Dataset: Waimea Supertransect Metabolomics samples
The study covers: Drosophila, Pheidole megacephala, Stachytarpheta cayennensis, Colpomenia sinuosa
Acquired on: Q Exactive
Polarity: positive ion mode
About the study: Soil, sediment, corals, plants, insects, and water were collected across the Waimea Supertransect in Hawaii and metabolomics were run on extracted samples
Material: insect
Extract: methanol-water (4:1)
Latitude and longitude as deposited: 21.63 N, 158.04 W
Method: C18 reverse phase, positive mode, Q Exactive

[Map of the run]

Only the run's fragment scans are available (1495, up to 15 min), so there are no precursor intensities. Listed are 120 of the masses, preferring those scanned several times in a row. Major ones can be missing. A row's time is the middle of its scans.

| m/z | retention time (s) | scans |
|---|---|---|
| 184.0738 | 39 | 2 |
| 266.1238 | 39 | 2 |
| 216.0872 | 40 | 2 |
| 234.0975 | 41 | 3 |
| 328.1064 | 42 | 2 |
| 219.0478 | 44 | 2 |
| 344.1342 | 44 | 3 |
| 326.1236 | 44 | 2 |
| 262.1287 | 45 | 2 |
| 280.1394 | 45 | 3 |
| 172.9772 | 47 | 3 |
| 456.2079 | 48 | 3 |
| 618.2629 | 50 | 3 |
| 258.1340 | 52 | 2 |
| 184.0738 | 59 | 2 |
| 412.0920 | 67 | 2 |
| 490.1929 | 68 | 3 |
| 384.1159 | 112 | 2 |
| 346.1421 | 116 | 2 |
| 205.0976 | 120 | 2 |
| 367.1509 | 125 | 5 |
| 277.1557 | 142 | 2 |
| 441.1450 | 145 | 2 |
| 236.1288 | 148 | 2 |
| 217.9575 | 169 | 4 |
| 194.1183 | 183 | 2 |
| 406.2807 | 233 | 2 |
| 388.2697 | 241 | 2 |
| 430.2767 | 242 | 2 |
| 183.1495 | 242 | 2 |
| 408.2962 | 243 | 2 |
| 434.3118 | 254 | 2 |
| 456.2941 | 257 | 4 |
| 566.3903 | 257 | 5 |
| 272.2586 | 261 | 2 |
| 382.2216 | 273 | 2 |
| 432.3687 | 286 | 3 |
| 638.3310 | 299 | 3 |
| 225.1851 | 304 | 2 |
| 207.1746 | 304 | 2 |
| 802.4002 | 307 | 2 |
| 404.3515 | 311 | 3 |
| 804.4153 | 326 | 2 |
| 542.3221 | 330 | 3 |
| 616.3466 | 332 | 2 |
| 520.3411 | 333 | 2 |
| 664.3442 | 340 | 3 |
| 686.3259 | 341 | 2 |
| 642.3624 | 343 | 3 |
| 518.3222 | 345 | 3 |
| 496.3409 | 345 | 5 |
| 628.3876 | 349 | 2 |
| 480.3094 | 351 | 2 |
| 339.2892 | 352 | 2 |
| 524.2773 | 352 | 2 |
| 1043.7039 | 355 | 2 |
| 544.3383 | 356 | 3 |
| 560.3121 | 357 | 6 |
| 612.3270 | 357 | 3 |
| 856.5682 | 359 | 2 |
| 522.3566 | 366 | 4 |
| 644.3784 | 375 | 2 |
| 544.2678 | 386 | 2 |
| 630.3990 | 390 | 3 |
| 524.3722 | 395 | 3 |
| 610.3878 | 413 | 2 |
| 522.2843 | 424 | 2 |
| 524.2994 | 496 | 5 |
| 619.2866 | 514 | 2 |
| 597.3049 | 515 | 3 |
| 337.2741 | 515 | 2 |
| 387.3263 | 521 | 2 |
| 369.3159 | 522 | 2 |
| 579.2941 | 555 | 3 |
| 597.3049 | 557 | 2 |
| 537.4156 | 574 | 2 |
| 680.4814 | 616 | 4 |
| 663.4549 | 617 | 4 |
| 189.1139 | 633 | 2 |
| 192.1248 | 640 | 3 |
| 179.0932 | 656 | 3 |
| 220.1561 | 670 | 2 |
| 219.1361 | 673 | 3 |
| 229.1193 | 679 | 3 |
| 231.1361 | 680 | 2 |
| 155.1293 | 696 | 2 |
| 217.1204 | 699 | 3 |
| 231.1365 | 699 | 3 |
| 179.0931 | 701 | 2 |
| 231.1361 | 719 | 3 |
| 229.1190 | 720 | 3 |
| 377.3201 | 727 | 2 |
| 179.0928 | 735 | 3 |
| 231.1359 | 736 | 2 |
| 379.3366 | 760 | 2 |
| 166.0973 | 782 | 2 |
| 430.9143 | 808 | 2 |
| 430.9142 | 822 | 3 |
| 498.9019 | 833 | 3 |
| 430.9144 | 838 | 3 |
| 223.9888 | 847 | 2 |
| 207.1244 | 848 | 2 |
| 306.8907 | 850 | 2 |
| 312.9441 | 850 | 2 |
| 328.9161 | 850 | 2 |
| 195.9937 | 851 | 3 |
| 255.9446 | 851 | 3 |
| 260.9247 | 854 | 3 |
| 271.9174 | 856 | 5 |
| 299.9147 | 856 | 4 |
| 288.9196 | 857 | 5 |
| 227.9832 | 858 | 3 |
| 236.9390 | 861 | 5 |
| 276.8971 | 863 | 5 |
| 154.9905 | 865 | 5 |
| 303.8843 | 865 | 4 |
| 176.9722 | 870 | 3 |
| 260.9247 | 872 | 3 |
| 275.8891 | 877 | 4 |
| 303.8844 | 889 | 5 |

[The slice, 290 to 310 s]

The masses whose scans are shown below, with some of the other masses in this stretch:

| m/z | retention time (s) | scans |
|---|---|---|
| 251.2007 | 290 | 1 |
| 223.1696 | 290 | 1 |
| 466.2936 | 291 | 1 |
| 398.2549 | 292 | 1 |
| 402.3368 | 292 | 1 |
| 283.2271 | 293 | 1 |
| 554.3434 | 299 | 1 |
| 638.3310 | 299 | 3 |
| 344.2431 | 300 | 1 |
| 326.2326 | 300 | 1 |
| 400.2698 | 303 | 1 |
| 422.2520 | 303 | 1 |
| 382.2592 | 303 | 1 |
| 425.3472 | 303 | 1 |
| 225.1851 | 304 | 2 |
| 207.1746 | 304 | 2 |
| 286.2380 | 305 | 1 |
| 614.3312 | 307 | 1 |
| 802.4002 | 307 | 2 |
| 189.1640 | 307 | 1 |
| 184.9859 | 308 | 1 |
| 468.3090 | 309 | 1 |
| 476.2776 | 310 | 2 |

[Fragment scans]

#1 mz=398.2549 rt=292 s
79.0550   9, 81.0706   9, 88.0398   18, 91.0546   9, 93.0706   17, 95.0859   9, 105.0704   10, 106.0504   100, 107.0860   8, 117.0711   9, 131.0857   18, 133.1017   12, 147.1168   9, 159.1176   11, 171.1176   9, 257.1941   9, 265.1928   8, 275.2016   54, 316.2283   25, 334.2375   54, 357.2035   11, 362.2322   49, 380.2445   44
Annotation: Likely formula C21H35NO6 ([M+H]+, ion C21H36NO6+). Confidence 0.78.
Peaks: 380.2445 C21H34NO5+; 316.2283 C20H30NO2+; 275.2016 C18H27O2+; 171.1176 C13H15+; 159.1176 C12H15+; 147.1168 C11H15+; 133.1017 C10H13+; 131.0857 C10H11+; 117.0711 C9H9+; 107.0860 C8H11+; 106.0504 C3H8NO3+; 105.0704 C8H9+; 95.0859 C7H11+; 93.0706 C7H9+; 91.0546 C7H7+; 88.0398 C3H6NO2+; 81.0706 C6H9+; 79.0550 C6H7+
Structure candidates for C21H35NO6 [M+H]+, most likely first: CCCCCC(O)C=CC1CCC(=O)C1CCCCC(=O)NC(CO)C(=O)O (in silico), p=8%; something else, p=92%

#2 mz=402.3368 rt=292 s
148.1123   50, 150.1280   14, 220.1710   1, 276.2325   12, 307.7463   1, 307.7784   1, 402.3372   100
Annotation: Best ion formula, uncertain: C26H44NO2+. Confidence 0.76.
Peaks: 402.3372 C26H44NO2+ precursor; 276.2325 C18H30NO+; 150.1280 C10H16N+; 148.1123 C10H14N+

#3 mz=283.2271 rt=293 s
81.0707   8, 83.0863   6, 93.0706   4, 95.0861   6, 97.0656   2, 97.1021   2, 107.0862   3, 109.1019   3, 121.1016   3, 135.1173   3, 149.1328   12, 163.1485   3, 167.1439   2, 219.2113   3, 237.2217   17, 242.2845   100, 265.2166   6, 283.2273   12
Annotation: Best ion formula, uncertain: C17H31O3+. Much of the strong signal is not assigned to this ion.

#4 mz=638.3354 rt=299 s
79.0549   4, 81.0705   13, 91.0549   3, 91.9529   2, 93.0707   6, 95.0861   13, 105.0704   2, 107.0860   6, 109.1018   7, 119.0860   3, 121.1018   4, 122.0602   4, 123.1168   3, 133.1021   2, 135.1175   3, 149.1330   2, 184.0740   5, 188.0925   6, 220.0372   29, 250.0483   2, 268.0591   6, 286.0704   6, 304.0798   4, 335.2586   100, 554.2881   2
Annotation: Candidate ion formulas, none certain: C36H48NO9+ 0.09. Low-mass fragments fit 109.1018 C8H13+, 107.0860 C8H11+, 95.0861 C7H11+, 93.0707 C7H9+, 81.0705 C6H9+.

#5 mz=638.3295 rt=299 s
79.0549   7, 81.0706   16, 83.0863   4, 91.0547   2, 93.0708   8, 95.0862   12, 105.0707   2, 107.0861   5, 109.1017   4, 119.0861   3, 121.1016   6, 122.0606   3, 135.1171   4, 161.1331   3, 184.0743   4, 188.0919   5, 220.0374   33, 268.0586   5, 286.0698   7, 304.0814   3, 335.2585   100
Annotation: The ion is C29H53NO12P+. Confidence 0.98. Class: Glycerophospholipids.
Peaks: 335.2585 C21H35O3+; 286.0698 C8H17NO8P+; 268.0586 C8H15NO7P+; 220.0374 C7H11NO5P+; 188.0919 C8H14NO4+; 135.1171 C10H15+; 121.1016 C9H13+; 109.1017 C8H13+; 107.0861 C8H11+; 95.0862 C7H11+; 93.0708 C7H9+; 81.0706 C6H9+; 79.0549 C6H7+

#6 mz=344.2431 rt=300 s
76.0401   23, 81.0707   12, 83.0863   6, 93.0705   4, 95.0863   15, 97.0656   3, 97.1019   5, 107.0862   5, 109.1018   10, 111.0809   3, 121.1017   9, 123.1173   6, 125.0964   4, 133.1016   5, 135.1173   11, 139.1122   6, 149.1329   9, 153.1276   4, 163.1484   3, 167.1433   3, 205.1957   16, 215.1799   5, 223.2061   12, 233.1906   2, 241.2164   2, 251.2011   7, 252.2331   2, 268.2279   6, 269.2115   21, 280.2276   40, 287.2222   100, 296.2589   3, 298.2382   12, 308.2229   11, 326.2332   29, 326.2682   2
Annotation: Likely formula C18H33NO5 ([M+H]+, ion C18H34NO5+). Confidence 0.99.
Peaks: 326.2332 C18H32NO4+; 308.2229 C18H30NO3+; 298.2382 C17H32NO3+; 287.2222 C16H31O4+; 280.2276 C17H30NO2+; 269.2115 C16H29O3+; 268.2279 C16H30NO2+; 251.2011 C16H27O2+; 223.2061 C15H27O+; 215.1799 C16H23+; 205.1957 C15H25+; 153.1276 C10H17O+; 149.1329 C11H17+; 139.1122 C9H15O+; 135.1173 C10H15+; 133.1016 C10H13+; 123.1173 C9H15+; 121.1017 C9H13+; 109.1018 C8H13+; 107.0862 C8H11+; 97.1019 C7H13+; 95.0863 C7H11+; 83.0863 C6H11+; 81.0707 C6H9+; 76.0401 C2H6NO2+
Structure candidates for C18H33NO5 [M+H]+, most likely first: 16-(carboxymethylamino)-16-oxohexadecanoic acid, O=C(O)CCCCCCCCCCCCCCC(=O)NCC(=O)O (in silico), p=22%; something else, p=78%

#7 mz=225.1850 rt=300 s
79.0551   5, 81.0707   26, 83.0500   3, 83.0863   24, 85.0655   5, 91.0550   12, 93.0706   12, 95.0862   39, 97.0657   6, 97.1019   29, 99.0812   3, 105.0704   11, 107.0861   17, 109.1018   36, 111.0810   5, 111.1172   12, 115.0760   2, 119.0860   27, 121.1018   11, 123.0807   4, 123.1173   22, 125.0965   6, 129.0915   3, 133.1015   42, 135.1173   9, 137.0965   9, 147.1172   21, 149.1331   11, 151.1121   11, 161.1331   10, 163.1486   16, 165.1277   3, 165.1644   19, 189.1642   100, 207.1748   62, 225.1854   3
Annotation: The ion is C14H25O2+. Confidence 1.00.
Peaks: 225.1854 C14H25O2+ precursor; 207.1748 C14H23O+; 189.1642 C14H21+; 165.1644 C12H21+; 163.1486 C12H19+; 161.1331 C12H17+; 151.1121 C10H15O+; 149.1331 C11H17+; 147.1172 C11H15+; 137.0965 C9H13O+; 135.1173 C10H15+; 125.0965 C8H13O+; 123.1173 C9H15+; 121.1018 C9H13+; 119.0860 C9H11+; 111.1172 C8H15+; 111.0810 C7H11O+; 109.1018 C8H13+; 107.0861 C8H11+; 105.0704 C8H9+; 97.1019 C7H13+; 97.0657 C6H9O+; 95.0862 C7H11+; 93.0706 C7H9+; 91.0550 C7H7+; 85.0655 C5H9O+; 83.0863 C6H11+; 81.0707 C6H9+; 79.0551 C6H7+

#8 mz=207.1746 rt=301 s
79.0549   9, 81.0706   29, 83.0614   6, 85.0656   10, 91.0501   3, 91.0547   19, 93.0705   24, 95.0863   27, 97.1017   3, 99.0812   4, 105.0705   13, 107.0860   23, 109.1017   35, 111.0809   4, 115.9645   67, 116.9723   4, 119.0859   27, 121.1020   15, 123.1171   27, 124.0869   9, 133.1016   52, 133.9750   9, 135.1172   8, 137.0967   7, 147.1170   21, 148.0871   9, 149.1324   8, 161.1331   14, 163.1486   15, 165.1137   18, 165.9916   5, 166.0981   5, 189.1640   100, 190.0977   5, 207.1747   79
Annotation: The ion is C14H23O+. Confidence 1.00.
Peaks: 207.1747 C14H23O+ precursor; 189.1640 C14H21+; 163.1486 C12H19+; 161.1331 C12H17+; 149.1324 C11H17+; 147.1170 C11H15+; 137.0967 C9H13O+; 135.1172 C10H15+; 133.1016 C10H13+; 123.1171 C9H15+; 121.1020 C9H13+; 119.0859 C9H11+; 111.0809 C7H11O+; 109.1017 C8H13+; 107.0860 C8H11+; 105.0705 C8H9+; 95.0863 C7H11+; 93.0705 C7H9+; 91.0547 C7H7+; 85.0656 C5H9O+; 81.0706 C6H9+; 79.0549 C6H7+

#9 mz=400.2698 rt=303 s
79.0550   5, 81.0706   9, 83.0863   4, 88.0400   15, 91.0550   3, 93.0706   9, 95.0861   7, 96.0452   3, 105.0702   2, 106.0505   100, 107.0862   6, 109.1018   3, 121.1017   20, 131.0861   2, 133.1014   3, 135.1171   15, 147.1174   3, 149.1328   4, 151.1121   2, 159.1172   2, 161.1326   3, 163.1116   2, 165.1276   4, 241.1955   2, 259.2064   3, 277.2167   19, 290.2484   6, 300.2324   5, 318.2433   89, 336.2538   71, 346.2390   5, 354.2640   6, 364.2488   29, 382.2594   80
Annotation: Likely formula C21H37NO6 ([M+H]+, ion C21H38NO6+). Confidence 0.93.
Peaks: 382.2594 C21H36NO5+; 364.2488 C21H34NO4+; 346.2390 C21H32NO3+; 336.2538 C20H34NO3+; 318.2433 C20H32NO2+; 300.2324 C20H30NO+; 290.2484 C19H32NO+; 277.2167 C18H29O2+; 165.1276 C11H17O+; 149.1328 C11H17+; 135.1171 C10H15+; 121.1017 C9H13+; 107.0862 C8H11+; 106.0505 C3H8NO3+; 95.0861 C7H11+; 93.0706 C7H9+; 88.0400 C3H6NO2+; 81.0706 C6H9+; 79.0550 C6H7+

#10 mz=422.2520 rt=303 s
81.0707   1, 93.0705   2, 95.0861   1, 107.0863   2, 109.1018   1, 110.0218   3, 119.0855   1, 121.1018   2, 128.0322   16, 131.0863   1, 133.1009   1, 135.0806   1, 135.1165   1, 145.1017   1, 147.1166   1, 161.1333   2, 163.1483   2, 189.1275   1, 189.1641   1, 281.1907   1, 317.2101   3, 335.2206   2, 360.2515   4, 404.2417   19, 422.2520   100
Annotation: Appears at about the same time as scan 9, and together they fit one molecule, C21H37NO6, as [M+H]+ there and [M+Na]+ here. A weak lead: CAR 14:2;O2, C21H37NO6, [M+Na]+. This ion alone may not settle the call. Confidence 0.68.
Peaks: 422.2520 C21H37NNaO6+ precursor; 404.2417 C21H35NNaO5+; 360.2515 C20H35NNaO3+; 335.2206 C18H32NaO4+; 317.2101 C18H30NaO3+; 281.1907 C20H25O+; 189.1641 C14H21+; 189.1275 C13H17O+; 163.1483 C12H19+; 161.1333 C12H17+; 147.1166 C11H15+; 145.1017 C11H13+; 135.1165 C10H15+; 135.0806 C9H11O+; 133.1009 C10H13+; 128.0322 C3H7NNaO3+; 121.1018 C9H13+; 110.0218 C3H5NNaO2+; 107.0863 C8H11+; 95.0861 C7H11+; 93.0705 C7H9+; 81.0707 C6H9+

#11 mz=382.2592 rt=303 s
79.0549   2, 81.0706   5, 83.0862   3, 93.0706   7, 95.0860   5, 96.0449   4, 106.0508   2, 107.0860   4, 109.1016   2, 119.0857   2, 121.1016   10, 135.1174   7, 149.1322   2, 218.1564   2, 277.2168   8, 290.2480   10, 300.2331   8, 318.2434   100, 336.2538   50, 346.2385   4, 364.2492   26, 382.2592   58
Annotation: Appears at about the same time as scan 9, and the two masses fit one molecule, C21H37NO6, as [M+H]+ there and [M+H-H2O]+ here. So this ion is probably C21H36NO5+.
Peaks: 382.2592 C21H36NO5+ precursor; 364.2492 C21H34NO4+; 336.2538 C20H34NO3+; 318.2434 C20H32NO2+; 300.2331 C20H30NO+; 277.2168 C18H29O2+; 135.1174 C10H15+; 121.1016 C9H13+; 107.0860 C8H11+; 95.0860 C7H11+; 93.0706 C7H9+; 81.0706 C6H9+

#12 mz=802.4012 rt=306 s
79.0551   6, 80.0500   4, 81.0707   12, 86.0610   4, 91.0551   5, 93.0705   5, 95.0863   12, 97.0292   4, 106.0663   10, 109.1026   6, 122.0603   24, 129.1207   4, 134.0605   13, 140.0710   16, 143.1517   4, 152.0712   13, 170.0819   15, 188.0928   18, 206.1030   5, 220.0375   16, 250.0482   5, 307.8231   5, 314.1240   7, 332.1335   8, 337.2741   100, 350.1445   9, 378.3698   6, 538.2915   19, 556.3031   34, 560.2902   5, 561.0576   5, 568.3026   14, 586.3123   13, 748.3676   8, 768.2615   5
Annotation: Low-mass fragments fit 170.0819 C8H12NO3+, 152.0712 C8H10NO2+, 140.0710 C7H10NO2+, 106.0663 C7H8N+, 95.0863 C7H11+, 93.0705 C7H9+, 91.0551 C7H7+, 81.0707 C6H9+, 79.0551 C6H7+.

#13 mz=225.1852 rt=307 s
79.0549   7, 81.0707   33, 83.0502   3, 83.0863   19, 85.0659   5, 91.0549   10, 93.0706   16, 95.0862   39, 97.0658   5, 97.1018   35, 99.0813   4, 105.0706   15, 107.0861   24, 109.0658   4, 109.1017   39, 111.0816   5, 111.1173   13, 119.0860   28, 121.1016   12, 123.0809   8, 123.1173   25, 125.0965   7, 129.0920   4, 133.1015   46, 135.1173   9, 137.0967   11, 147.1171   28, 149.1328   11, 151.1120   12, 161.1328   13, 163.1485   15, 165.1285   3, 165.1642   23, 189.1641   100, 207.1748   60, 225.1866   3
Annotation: The ion is C14H25O2+. Confidence 1.00.
Peaks: 225.1866 C14H25O2+ precursor; 207.1748 C14H23O+; 189.1641 C14H21+; 165.1642 C12H21+; 163.1485 C12H19+; 161.1328 C12H17+; 151.1120 C10H15O+; 149.1328 C11H17+; 147.1171 C11H15+; 137.0967 C9H13O+; 135.1173 C10H15+; 125.0965 C8H13O+; 123.1173 C9H15+; 123.0809 C8H11O+; 121.1016 C9H13+; 119.0860 C9H11+; 111.1173 C8H15+; 111.0816 C7H11O+; 109.1017 C8H13+; 109.0658 C7H9O+; 107.0861 C8H11+; 105.0706 C8H9+; 97.1018 C7H13+; 97.0658 C6H9O+; 95.0862 C7H11+; 93.0706 C7H9+; 91.0549 C7H7+; 85.0659 C5H9O+; 83.0863 C6H11+; 81.0707 C6H9+; 79.0549 C6H7+

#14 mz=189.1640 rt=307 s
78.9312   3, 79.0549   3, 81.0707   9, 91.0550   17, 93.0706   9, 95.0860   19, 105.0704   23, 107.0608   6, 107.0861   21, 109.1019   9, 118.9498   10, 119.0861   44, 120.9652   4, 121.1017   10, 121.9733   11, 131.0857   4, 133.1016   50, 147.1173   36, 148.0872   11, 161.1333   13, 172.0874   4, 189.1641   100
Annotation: The ion is C14H21+. Possibly formed in the source. Confidence 1.00.
Peaks: 189.1641 C14H21+ precursor; 161.1333 C12H17+; 147.1173 C11H15+; 133.1016 C10H13+; 131.0857 C10H11+; 121.1017 C9H13+; 119.0861 C9H11+; 109.1019 C8H13+; 107.0861 C8H11+; 105.0704 C8H9+; 95.0860 C7H11+; 93.0706 C7H9+; 91.0550 C7H7+; 81.0707 C6H9+; 79.0549 C6H7+

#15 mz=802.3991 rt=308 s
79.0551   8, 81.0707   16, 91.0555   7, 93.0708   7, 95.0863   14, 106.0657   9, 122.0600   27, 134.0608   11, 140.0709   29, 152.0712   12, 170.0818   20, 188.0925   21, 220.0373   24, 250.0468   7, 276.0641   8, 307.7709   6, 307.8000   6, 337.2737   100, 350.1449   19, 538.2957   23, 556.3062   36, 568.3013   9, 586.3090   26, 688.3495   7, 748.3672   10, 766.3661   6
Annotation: Low-mass fragments fit 170.0818 C8H12NO3+, 152.0712 C8H10NO2+, 106.0657 C7H8N+, 95.0863 C7H11+, 93.0708 C7H9+, 81.0707 C6H9+, 79.0551 C6H7+.

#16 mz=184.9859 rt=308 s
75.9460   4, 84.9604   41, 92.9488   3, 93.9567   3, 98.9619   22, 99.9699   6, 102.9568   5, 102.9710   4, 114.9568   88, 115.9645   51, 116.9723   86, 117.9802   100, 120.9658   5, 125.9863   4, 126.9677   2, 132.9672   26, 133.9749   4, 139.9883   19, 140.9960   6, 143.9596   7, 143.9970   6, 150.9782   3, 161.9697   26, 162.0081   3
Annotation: Reads as inorganic or metal-containing ion. Confidence 0.80.

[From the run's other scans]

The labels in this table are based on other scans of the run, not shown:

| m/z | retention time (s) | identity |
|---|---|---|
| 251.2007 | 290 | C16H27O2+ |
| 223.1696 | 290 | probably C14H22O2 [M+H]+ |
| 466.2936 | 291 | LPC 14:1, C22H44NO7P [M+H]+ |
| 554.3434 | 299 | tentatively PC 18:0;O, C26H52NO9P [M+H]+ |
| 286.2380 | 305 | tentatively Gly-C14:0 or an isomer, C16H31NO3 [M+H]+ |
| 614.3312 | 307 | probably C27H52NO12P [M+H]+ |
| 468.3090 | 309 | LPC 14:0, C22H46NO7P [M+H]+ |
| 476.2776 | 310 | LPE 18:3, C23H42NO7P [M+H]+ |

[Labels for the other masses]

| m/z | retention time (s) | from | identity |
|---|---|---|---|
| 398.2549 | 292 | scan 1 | probably C21H35NO6 [M+H]+ |
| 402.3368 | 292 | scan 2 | tentatively C26H44NO2+ |
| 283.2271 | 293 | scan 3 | tentatively C17H31O3+ (the spectrum may be mixed) |
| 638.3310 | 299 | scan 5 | C29H53NO12P+ |
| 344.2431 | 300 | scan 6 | probably C18H33NO5 [M+H]+ |
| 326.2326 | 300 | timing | probably [M+H-H2O]+ of the molecule that gives 344.2431 (C18H33NO5) |
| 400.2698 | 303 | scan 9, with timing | probably [M+H]+ of the molecule that gives 422.2520 (tentatively CAR 14:2;O2) |
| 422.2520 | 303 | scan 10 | tentatively CAR 14:2;O2, C21H37NO6 [M+Na]+ |
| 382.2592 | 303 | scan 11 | tentatively C21H36NO5+ |
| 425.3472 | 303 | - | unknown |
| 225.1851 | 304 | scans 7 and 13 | C14H25O2+ |
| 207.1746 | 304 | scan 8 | C14H23O+ |
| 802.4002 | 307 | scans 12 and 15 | unknown |
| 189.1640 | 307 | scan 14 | C14H21+ |
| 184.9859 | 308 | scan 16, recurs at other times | probably an inorganic or metal-containing ion (perhaps background, or a peak's tail) |

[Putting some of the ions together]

- At 300 s, 2 masses probably come from one molecule, C18H33NO5: 344.2431 [M+H]+ and 326.2326 [M+H-H2O]+.
- At 303 s, 2 masses probably come from one molecule, tentatively CAR 14:2;O2 (C21H37NO6): 422.2520 [M+Na]+ and 400.2698 [M+H]+.